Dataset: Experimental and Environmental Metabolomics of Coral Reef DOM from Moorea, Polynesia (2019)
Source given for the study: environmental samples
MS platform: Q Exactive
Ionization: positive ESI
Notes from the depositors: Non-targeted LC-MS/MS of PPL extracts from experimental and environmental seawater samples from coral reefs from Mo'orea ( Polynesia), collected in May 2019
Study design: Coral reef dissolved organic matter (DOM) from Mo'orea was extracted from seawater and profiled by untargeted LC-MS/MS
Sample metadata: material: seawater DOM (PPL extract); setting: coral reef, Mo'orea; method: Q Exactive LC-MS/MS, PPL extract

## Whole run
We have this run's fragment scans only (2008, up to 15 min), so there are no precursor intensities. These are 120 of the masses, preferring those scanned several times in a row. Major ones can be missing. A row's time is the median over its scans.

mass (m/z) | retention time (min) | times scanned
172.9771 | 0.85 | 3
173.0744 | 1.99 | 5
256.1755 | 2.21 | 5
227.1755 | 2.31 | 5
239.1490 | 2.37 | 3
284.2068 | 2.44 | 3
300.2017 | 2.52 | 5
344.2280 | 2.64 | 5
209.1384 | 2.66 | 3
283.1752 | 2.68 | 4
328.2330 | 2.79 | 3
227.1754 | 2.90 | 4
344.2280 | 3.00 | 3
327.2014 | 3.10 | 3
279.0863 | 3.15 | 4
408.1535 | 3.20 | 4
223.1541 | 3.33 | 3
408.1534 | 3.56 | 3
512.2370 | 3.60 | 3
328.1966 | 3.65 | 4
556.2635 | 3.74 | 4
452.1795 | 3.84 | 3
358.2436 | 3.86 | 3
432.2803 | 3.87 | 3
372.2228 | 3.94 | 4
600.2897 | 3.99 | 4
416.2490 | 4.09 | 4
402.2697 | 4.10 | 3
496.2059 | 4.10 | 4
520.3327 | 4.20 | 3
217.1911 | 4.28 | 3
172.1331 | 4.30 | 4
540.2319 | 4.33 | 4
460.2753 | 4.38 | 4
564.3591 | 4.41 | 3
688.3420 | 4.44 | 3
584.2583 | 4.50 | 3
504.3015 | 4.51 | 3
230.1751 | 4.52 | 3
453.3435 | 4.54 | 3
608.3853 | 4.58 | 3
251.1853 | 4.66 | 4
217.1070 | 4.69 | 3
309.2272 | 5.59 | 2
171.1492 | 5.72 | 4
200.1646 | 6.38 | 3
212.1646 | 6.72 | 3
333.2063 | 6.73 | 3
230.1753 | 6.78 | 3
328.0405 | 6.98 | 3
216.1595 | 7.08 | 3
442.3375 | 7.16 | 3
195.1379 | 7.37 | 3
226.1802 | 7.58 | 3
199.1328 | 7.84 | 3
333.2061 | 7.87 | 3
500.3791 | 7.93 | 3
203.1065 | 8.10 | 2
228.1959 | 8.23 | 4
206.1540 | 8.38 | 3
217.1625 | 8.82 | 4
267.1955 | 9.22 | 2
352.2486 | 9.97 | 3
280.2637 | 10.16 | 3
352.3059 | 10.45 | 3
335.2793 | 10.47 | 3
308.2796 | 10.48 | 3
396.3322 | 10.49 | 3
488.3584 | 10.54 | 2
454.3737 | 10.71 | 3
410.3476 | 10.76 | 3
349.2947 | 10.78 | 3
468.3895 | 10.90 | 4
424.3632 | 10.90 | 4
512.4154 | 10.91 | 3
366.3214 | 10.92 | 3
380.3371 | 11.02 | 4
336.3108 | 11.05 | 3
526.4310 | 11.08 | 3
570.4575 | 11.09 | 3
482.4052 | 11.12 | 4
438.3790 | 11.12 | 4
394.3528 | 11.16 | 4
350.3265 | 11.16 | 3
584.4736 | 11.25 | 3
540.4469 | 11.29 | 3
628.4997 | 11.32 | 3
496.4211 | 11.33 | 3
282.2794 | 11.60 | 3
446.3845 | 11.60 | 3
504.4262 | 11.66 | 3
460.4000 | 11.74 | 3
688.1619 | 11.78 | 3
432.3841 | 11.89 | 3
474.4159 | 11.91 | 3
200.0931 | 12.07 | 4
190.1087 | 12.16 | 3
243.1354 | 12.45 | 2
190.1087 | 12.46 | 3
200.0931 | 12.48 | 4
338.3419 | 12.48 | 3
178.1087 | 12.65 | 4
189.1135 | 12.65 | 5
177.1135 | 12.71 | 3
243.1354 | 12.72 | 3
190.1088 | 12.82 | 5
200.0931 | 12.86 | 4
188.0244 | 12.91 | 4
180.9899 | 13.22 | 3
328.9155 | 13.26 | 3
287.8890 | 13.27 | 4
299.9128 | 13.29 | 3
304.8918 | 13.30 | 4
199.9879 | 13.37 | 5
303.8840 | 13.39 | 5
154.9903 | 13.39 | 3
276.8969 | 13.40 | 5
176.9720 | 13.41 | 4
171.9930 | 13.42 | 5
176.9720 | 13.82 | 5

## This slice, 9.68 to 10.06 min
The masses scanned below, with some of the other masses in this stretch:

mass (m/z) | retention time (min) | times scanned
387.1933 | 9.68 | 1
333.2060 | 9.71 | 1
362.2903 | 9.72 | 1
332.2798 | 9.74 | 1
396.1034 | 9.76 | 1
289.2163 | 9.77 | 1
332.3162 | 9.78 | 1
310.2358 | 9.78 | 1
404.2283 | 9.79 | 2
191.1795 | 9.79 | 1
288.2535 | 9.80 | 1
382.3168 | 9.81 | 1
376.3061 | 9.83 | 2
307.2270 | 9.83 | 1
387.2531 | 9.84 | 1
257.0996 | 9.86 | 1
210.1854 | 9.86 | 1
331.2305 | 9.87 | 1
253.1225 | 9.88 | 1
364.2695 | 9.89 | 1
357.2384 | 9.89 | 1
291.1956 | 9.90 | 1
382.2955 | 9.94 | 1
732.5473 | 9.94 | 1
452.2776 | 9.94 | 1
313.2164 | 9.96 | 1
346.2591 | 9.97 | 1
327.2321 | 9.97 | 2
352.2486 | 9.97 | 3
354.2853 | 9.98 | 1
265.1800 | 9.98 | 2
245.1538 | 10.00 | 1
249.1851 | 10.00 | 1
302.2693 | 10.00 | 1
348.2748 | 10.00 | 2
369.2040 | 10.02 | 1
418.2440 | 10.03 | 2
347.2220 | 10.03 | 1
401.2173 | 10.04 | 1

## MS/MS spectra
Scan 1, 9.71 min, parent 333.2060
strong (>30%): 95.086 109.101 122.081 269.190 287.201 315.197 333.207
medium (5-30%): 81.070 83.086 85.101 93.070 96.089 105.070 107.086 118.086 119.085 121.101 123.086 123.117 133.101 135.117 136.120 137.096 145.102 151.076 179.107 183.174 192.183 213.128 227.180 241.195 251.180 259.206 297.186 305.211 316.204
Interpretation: C20H29O4+; most likely C20H28O4 as [M+H]+. No structure assigned.
Structure candidates for C20H28O4 [M+H]+, most likely first:
- CC(C)(O)c1ccc2c(c1)C(O)CC1C(C)(C(=O)O)CCCC21C, p=0.06
- pinusolidic acid, C=C1CCC2C(C)(C(=O)O)CCCC2(C)C1CCC1=CCOC1=O, p=0.04
- other, p=0.90
Peak assignments:
- 81.070 C6H9+
- 83.086 C6H11+
- 85.101 C6H13+
- 93.070 C7H9+
- 95.086 C7H11+
- 105.070 C8H9+
- 107.086 C8H11+
- 109.101 C8H13+
- 119.085 C9H11+
- 121.101 C9H13+
- 123.117 C9H15+
- 133.101 C10H13+
- 135.117 C10H15+
- 137.096 C9H13O+
- 145.102 C11H13+
- 151.076 C9H11O2+
- 179.107 C11H15O2+
- 183.174 C12H23O+
- 213.128 C15H17O+
- 227.180 C17H23+
- 241.195 C18H25+ (C2H4O4 lost)
- 251.180 C19H23+
- 259.206 C18H27O+ (C2H2O3 lost)
- 269.190 C19H25O+ (CH2O2 + H2O lost)
- 287.201 C19H27O2+ (CH2O2 lost)
- 297.186 C20H25O2+ (2 H2O lost)
- 305.211 C19H29O3+ (CO lost)
- 315.197 C20H27O3+ (H2O lost)
- 316.204 C20H28O3+•
- 333.207 precursor

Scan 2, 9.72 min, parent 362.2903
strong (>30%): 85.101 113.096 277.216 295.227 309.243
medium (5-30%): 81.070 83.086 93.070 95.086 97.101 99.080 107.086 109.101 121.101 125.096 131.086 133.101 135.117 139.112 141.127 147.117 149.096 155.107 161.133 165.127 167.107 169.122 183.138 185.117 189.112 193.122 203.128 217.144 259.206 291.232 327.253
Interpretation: Tentatively the lipid FA 18:1;O3 methyl ester (C19H36O5, [M+NH4]+).
Peak assignments:
- 81.070 C6H9+
- 83.086 C6H11+
- 85.101 C6H13+
- 93.070 C7H9+
- 95.086 C7H11+
- 97.101 C7H13+
- 99.080 C6H11O+
- 107.086 C8H11+
- 109.101 C8H13+
- 113.096 C7H13O+
- 121.101 C9H13+
- 125.096 C8H13O+
- 131.086 C10H11+
- 133.101 C10H13+
- 135.117 C10H15+
- 139.112 C9H15O+
- 141.127 C9H17O+
- 147.117 C11H15+
- 149.096 C10H13O+
- 155.107 C9H15O2+
- 161.133 C12H17+
- 165.127 C11H17O+
- 167.107 C10H15O2+
- 169.122 C10H17O2+
- 183.138 C11H19O2+
- 185.117 C10H17O3+
- 189.112 C9H17O4+
- 193.122 C12H17O2+
- 203.128 C10H19O4+
- 217.144 C11H21O4+
- 259.206 C18H27O+
- 277.216 C18H29O2+
- 291.232 C19H31O2+
- 295.227 C18H31O3+
- 309.243 C19H33O3+ (2 H2O + NH3 lost)
- 327.253 C19H35O4+ (H2O + NH3 lost)

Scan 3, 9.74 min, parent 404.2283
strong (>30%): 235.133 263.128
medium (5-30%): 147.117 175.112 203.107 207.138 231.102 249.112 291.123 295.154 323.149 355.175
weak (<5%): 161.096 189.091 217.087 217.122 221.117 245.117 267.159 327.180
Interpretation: C19H34NO8+; most likely C19H30O8 as [M+NH4]+. No structure assigned. Some main peaks are unassigned, so the spectrum may be mixed.

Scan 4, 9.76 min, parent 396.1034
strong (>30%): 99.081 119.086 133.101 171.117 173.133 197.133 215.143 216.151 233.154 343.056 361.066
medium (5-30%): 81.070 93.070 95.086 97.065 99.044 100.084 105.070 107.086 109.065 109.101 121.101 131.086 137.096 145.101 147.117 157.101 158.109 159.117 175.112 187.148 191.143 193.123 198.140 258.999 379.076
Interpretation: Mass differences fit NH3 to 379.076, H2O + NH3 to 361.066. Small ions: 173.133 C13H17+, 171.117 C13H15+, 159.117 C12H15+, 157.101 C12H13+, 147.117 C11H15+, 145.101 C11H13+, 137.096 C9H13O+, 133.101 C10H13+, 131.086 C10H11+, 121.101 C9H13+, 119.086 C9H11+, 109.101 C8H13+, 109.065 C7H9O+, 107.086 C8H11+, 105.070 C8H9+, 99.081 C6H11O+, 99.044 C5H7O2+, 97.065 C6H9O+, 95.086 C7H11+, 93.070 C7H9+, 81.070 C6H9+. Candidate ion formulas, none certain: C19H23ClNO4S+, score 0.19.

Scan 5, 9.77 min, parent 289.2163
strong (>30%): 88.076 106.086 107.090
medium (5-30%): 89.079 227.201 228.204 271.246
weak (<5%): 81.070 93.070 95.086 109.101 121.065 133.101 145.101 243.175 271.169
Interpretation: Tentative composition C19H29O2+. Some main peaks are unassigned, so the spectrum may be mixed.

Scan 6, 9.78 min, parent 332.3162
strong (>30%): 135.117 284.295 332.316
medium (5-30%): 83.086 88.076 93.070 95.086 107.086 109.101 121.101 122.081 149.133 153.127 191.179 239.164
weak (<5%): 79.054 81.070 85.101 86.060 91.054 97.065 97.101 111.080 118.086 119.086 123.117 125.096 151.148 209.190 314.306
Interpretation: Tentative composition C19H42NO3+. A better scan would help confirm this.
Peak assignments:
- 81.070 C6H9+
- 83.086 C6H11+
- 88.076 C4H10NO+
- 93.070 C7H9+
- 95.086 C7H11+
- 97.065 C6H9O+
- 107.086 C8H11+
- 109.101 C8H13+
- 118.086 C5H12NO2+
- 119.086 C9H11+
- 121.101 C9H13+
- 122.081 C4H12NO3+
- 125.096 C8H13O+
- 135.117 C10H15+
- 149.133 C11H17+
- 153.127 C10H17O+
- 284.295 C18H38NO+ (CH4O2 lost)
- 314.306 C19H40NO2+ (H2O lost)
- 332.316 precursor

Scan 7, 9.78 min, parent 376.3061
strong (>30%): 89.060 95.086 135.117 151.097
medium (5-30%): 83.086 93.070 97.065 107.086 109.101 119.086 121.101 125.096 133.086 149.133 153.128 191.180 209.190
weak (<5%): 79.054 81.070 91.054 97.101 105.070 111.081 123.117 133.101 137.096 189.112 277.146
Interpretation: C20H42NO5+; most likely C20H38O5 as [M+NH4]+. No structure assigned.
Peak assignments:
- 81.070 C6H9+
- 83.086 C6H11+
- 93.070 C7H9+
- 95.086 C7H11+
- 97.065 C6H9O+
- 107.086 C8H11+
- 109.101 C8H13+
- 111.081 C7H11O+
- 119.086 C9H11+
- 121.101 C9H13+
- 125.096 C8H13O+
- 135.117 C10H15+
- 149.133 C11H17+
- 151.097 C6H15O4+
- 153.128 C10H17O+
- 191.180 C14H23+

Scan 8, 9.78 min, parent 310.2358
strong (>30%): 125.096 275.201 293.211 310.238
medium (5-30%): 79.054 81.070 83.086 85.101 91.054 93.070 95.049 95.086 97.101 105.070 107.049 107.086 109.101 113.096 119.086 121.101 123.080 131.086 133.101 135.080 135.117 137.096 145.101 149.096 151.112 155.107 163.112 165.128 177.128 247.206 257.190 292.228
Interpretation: Small ions: 137.096 C9H13O+, 135.080 C9H11O+, 123.080 C8H11O+, 113.096 C7H13O+, 109.101 C8H13+, 107.086 C8H11+, 107.049 C7H7O+, 105.070 C8H9+, 97.101 C7H13+, 95.086 C7H11+, 95.049 C6H7O+, 93.070 C7H9+, 91.054 C7H7+, 85.101 C6H13+, 83.086 C6H11+, 81.070 C6H9+, 79.054 C6H7+.

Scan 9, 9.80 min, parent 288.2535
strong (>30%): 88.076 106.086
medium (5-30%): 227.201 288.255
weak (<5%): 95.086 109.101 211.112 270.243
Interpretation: [M+H]+ of C16H33NO3: Lauryl diethanolamide, CCCCCCCCCCCC(=O)N(CCO)CCO, or an isomer much like it. Likely class: Fatty Acyls.
Structure candidates for C16H33NO3 [M+H]+, most likely first:
- Lauryl diethanolamide, CCCCCCCCCCCC(=O)N(CCO)CCO, p=0.10
- other, p=0.90
Peak assignments:
- 88.076 C4H10NO+
- 106.086 C4H12NO2+
- 227.201 C14H27O2+ (C2H7NO lost)
- 270.243 C16H32NO2+ (H2O lost)
- 288.255 precursor

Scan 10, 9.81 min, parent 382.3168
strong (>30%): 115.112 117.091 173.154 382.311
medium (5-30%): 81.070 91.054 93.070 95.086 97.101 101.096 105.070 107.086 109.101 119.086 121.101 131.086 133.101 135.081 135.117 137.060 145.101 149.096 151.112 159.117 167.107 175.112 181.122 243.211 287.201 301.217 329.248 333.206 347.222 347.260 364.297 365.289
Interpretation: Small ions: 173.154 C10H21O2+, 167.107 C10H15O2+, 159.117 C12H15+, 151.112 C10H15O+, 149.096 C10H13O+, 145.101 C11H13+, 137.060 C8H9O2+, 135.117 C10H15+, 135.081 C9H11O+, 133.101 C10H13+, 131.086 C10H11+, 121.101 C9H13+, 119.086 C9H11+, 117.091 C6H13O2+, 115.112 C7H15O+, 109.101 C8H13+, 107.086 C8H11+, 105.070 C8H9+, 101.096 C6H13O+, 97.101 C7H13+, 95.086 C7H11+, 93.070 C7H9+, 91.054 C7H7+, 81.070 C6H9+.

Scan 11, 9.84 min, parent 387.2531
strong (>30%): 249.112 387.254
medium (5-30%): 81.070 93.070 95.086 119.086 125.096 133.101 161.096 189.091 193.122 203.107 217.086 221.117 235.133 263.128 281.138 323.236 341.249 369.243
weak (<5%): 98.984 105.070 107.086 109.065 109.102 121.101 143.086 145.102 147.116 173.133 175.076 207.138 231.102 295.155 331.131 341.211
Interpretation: The ion is C24H35O4+.
Peak assignments:
- 81.070 C6H9+
- 93.070 C7H9+
- 95.086 C7H11+
- 105.070 C8H9+
- 107.086 C8H11+
- 109.065 C7H9O+
- 109.102 C8H13+
- 119.086 C9H11+
- 121.101 C9H13+
- 125.096 C8H13O+
- 133.101 C10H13+
- 143.086 C11H11+
- 145.102 C11H13+
- 147.116 C11H15+
- 161.096 C11H13O+
- 173.133 C13H17+
- 175.076 C11H11O2+
- 189.091 C12H13O2+
- 193.122 C12H17O2+
- 203.107 C13H15O2+
- 207.138 C13H19O2+
- 217.086 C13H13O3+
- 221.117 C13H17O3+
- 231.102 C14H15O3+
- 235.133 C14H19O3+
- 249.112 C14H17O4+
- 263.128 C15H19O4+
- 323.236 C23H31O+ (CH2O2 + H2O lost)
- 341.211 C22H29O3+ (C2H6O lost)
- 341.249 C23H33O2+ (CH2O2 lost)
- 369.243 C24H33O3+ (H2O lost)
- 387.254 precursor

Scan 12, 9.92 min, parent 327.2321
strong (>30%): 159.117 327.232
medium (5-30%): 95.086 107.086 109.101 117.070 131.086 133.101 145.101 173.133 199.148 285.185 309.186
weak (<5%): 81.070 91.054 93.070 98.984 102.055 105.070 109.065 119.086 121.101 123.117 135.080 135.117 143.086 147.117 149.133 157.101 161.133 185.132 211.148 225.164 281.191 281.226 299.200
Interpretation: C22H31O2+; most likely C22H30O2 as [M+H]+. No structure assigned. Likely class: Prenol lipids.
Structure candidates for C22H30O2 [M+H]+, most likely first:
- CC(C)c1ccc2c(c1)CCC1C(C)(C=CC(=O)O)CCCC21C, p=0.32
- C=Cc1cc2c(cc1C(C)C)CCC1C(C)(C(=O)O)CCCC21C, p=0.17
- other, p=0.51
Peak assignments:
- 81.070 C6H9+
- 93.070 C7H9+
- 95.086 C7H11+
- 107.086 C8H11+
- 109.101 C8H13+
- 117.070 C9H9+
- 131.086 C10H11+
- 133.101 C10H13+
- 135.117 C10H15+
- 145.101 C11H13+
- 149.133 C11H17+
- 157.101 C12H13+
- 159.117 C12H15+
- 173.133 C13H17+
- 199.148 C15H19+
- 281.226 C21H29+ (CH2O2 lost)
- 285.185 C19H25O2+ (C3H6 lost)
- 327.232 precursor

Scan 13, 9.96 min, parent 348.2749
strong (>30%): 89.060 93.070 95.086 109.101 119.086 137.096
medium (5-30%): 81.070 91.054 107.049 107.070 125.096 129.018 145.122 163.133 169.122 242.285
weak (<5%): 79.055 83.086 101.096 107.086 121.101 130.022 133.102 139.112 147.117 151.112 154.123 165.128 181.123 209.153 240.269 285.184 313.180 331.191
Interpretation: Tentative composition C18H38NO5+. This ion alone may not settle the call.
Peak assignments:
- 81.070 C6H9+
- 91.054 C7H7+
- 93.070 C7H9+
- 95.086 C7H11+
- 101.096 C6H13O+
- 107.049 C7H7O+
- 107.070 C4H11O3+
- 109.101 C8H13+
- 119.086 C9H11+
- 125.096 C8H13O+
- 129.018 C5H5O4+
- 137.096 C9H13O+
- 145.122 C8H17O2+
- 154.123 C9H16NO+
- 163.133 C8H19O3+
- 169.122 C10H17O2+
- 242.285 C16H36N+

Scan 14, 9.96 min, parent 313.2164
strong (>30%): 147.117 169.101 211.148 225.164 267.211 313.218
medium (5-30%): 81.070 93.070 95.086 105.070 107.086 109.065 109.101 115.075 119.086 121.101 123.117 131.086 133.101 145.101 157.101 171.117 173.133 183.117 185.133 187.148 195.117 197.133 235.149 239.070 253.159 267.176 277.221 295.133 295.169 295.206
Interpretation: The ion is C21H29O2+. Likely class: Prenol lipids.
Peak assignments:
- 81.070 C6H9+
- 93.070 C7H9+
- 95.086 C7H11+
- 105.070 C8H9+
- 107.086 C8H11+
- 109.065 C7H9O+
- 109.101 C8H13+
- 115.075 C6H11O2+
- 119.086 C9H11+
- 121.101 C9H13+
- 123.117 C9H15+
- 131.086 C10H11+
- 133.101 C10H13+
- 145.101 C11H13+
- 147.117 C11H15+
- 157.101 C12H13+
- 169.101 C13H13+
- 171.117 C13H15+
- 173.133 C13H17+
- 183.117 C14H15+
- 185.133 C14H17+
- 187.148 C14H19+
- 195.117 C15H15+
- 197.133 C15H17+
- 211.148 C16H19+
- 225.164 C17H21+ (C4H8O2 lost)
- 235.149 C18H19+
- 253.159 C18H21O+ (C3H8O lost)
- 267.211 C20H27+ (CH2O2 lost)
- 295.206 C21H27O+ (H2O lost)
- 313.218 precursor

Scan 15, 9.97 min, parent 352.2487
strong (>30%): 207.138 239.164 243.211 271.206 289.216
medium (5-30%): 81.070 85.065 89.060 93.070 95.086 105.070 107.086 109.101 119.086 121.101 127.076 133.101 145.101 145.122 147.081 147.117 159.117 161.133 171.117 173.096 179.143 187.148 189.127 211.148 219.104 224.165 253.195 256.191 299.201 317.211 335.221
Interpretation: [M+NH4]+ of C20H30O4; best candidate, uncertain: CC1(C(=O)O)CCCC2(C)C3CCC4CC3(CCC12)CC4C(=O)O.
Structure candidates for C20H30O4 [M+NH4]+, most likely first:
- CC1(C(=O)O)CCCC2(C)C3CCC4CC3(CCC12)CC4C(=O)O, p=0.50
- Agathic acid, C=C1CCC2C(C)(C(=O)O)CCCC2(C)C1CCC(C)=CC(=O)O, p=0.15
- CC12CC(O)C3C(CCC4C(C)(C(=O)O)CCCC34C)(CC1=O)C2, p=0.05
- CC12CC3(CCC4C(C)(C(=O)O)CCCC4(C)C3CC1O)CC2=O, p=0.04
- other, p=0.26
Peak assignments:
- 81.070 C6H9+
- 85.065 C5H9O+
- 93.070 C7H9+
- 95.086 C7H11+
- 105.070 C8H9+
- 107.086 C8H11+
- 109.101 C8H13+
- 119.086 C9H11+
- 121.101 C9H13+
- 127.076 C7H11O2+
- 133.101 C10H13+
- 145.101 C11H13+
- 145.122 C8H17O2+
- 147.081 C10H11O+
- 147.117 C11H15+
- 159.117 C12H15+
- 161.133 C12H17+
- 171.117 C13H15+
- 173.096 C12H13O+
- 179.143 C12H19O+
- 187.148 C14H19+
- 189.127 C13H17O+
- 207.138 C13H19O2+
- 224.165 C13H22NO2+
- 239.164 C14H23O3+
- 243.211 C18H27+
- 253.195 C19H25+
- 256.191 C14H26NO3+ (C6H8O lost)
- 271.206 C19H27O+
- 289.216 C19H29O2+ (CH5NO2 lost)
- 299.201 C20H27O2+ (2 H2O + NH3 lost)
- 317.211 C20H29O3+ (H2O + NH3 lost)

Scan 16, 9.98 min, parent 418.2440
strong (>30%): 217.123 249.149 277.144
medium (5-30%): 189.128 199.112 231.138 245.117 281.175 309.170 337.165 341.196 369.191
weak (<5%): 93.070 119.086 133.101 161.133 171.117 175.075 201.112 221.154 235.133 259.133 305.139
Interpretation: C20H36NO8+; most likely C20H32O8 as [M+NH4]+. No structure assigned. Some main peaks are unassigned, so the spectrum may be mixed.

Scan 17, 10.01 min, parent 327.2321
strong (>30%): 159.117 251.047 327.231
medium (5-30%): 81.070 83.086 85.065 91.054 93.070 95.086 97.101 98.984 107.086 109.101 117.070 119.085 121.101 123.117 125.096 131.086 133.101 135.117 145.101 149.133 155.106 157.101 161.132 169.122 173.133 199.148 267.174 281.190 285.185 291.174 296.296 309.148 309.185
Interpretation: The ion is C22H31O2+.
Peak assignments:
- 81.070 C6H9+
- 83.086 C6H11+
- 85.065 C5H9O+
- 91.054 C7H7+
- 93.070 C7H9+
- 95.086 C7H11+
- 97.101 C7H13+
- 107.086 C8H11+
- 109.101 C8H13+
- 117.070 C9H9+
- 119.085 C9H11+
- 121.101 C9H13+
- 123.117 C9H15+
- 125.096 C8H13O+
- 131.086 C10H11+
- 133.101 C10H13+
- 135.117 C10H15+
- 145.101 C11H13+
- 149.133 C11H17+
- 155.106 C9H15O2+
- 157.101 C12H13+
- 159.117 C12H15+
- 161.132 C12H17+
- 169.122 C10H17O2+
- 173.133 C13H17+
- 199.148 C15H19+
- 267.174 C19H23O+ (C3H8O lost)
- 281.190 C20H25O+ (C2H6O lost)
- 285.185 C19H25O2+ (C3H6 lost)
- 327.231 precursor

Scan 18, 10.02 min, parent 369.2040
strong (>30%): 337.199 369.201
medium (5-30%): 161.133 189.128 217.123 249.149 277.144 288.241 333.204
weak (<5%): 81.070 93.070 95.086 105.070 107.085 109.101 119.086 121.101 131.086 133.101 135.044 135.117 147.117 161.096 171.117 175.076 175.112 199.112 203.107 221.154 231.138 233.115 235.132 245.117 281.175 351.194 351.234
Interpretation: Small ions: 171.117 C13H15+, 161.133 C12H17+, 133.101 C10H13+, 121.101 C9H13+, 119.086 C9H11+, 109.101 C8H13+, 107.085 C8H11+, 95.086 C7H11+, 93.070 C7H9+, 81.070 C6H9+.

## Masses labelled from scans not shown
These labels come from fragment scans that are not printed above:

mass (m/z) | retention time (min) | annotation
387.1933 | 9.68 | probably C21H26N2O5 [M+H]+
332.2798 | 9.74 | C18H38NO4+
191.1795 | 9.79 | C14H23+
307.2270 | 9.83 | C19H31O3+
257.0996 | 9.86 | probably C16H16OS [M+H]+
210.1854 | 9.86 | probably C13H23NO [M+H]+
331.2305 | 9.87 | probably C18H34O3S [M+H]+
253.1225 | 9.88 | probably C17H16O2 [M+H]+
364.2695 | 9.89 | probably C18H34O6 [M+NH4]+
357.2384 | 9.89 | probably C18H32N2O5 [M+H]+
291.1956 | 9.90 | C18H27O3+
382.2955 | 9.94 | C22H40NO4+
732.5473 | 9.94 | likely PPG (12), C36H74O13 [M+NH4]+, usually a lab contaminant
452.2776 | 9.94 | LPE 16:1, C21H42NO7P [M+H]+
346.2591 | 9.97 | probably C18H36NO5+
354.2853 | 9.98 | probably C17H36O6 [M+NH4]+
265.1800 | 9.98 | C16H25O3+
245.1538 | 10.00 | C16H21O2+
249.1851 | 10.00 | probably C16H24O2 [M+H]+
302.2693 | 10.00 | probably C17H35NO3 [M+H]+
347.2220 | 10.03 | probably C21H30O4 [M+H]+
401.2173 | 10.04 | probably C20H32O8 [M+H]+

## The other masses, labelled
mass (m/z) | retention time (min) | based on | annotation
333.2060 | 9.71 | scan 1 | probably C20H28O4 [M+H]+
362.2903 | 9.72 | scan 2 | tentatively FA 18:1;O3 methyl ester, C19H36O5 [M+NH4]+
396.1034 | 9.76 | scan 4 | unknown
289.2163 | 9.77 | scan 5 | tentatively C19H29O2+ (the spectrum may be mixed)
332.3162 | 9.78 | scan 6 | tentatively C19H42NO3+
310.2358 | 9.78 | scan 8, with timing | probably [M+Na]+ of the molecule that gives 288.2535 (Lauryl diethanolamide or an isomer), usually a lab contaminant
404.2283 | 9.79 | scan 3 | probably C19H30O8 [M+NH4]+ (the spectrum may be mixed)
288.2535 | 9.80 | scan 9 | Lauryl diethanolamide or an isomer, C16H33NO3 [M+H]+, usually a lab contaminant
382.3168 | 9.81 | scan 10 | unknown
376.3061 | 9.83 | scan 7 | probably C20H38O5 [M+NH4]+
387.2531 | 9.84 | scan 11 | C24H35O4+
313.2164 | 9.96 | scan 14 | C21H29O2+
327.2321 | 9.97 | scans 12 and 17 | probably C22H30O2 [M+H]+
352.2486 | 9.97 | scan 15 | tentatively CC1(C(=O)O)CCCC2(C)C3CCC4CC3(CCC12)CC4C(=O)O, C20H30O4 [M+NH4]+
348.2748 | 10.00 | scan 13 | tentatively C18H38NO5+
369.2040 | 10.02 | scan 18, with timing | probably [M+Na]+ of the molecule that gives 347.2220 (C21H30O4)
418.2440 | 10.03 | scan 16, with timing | probably [M+NH4]+ of the molecule that gives 401.2173 (C20H32O8)

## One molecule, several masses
- At 9.80 min, 2 masses probably come from one molecule, Lauryl diethanolamide or an isomer (C16H33NO3), usually a lab contaminant: 288.2535 [M+H]+ and 310.2358 [M+Na]+.
- At 10.03 min, 2 masses probably come from one molecule, C21H30O4: 347.2220 [M+H]+ and 369.2040 [M+Na]+.
- At 10.04 min, 2 masses probably come from one molecule, C20H32O8: 401.2173 [M+H]+ and 418.2440 [M+NH4]+.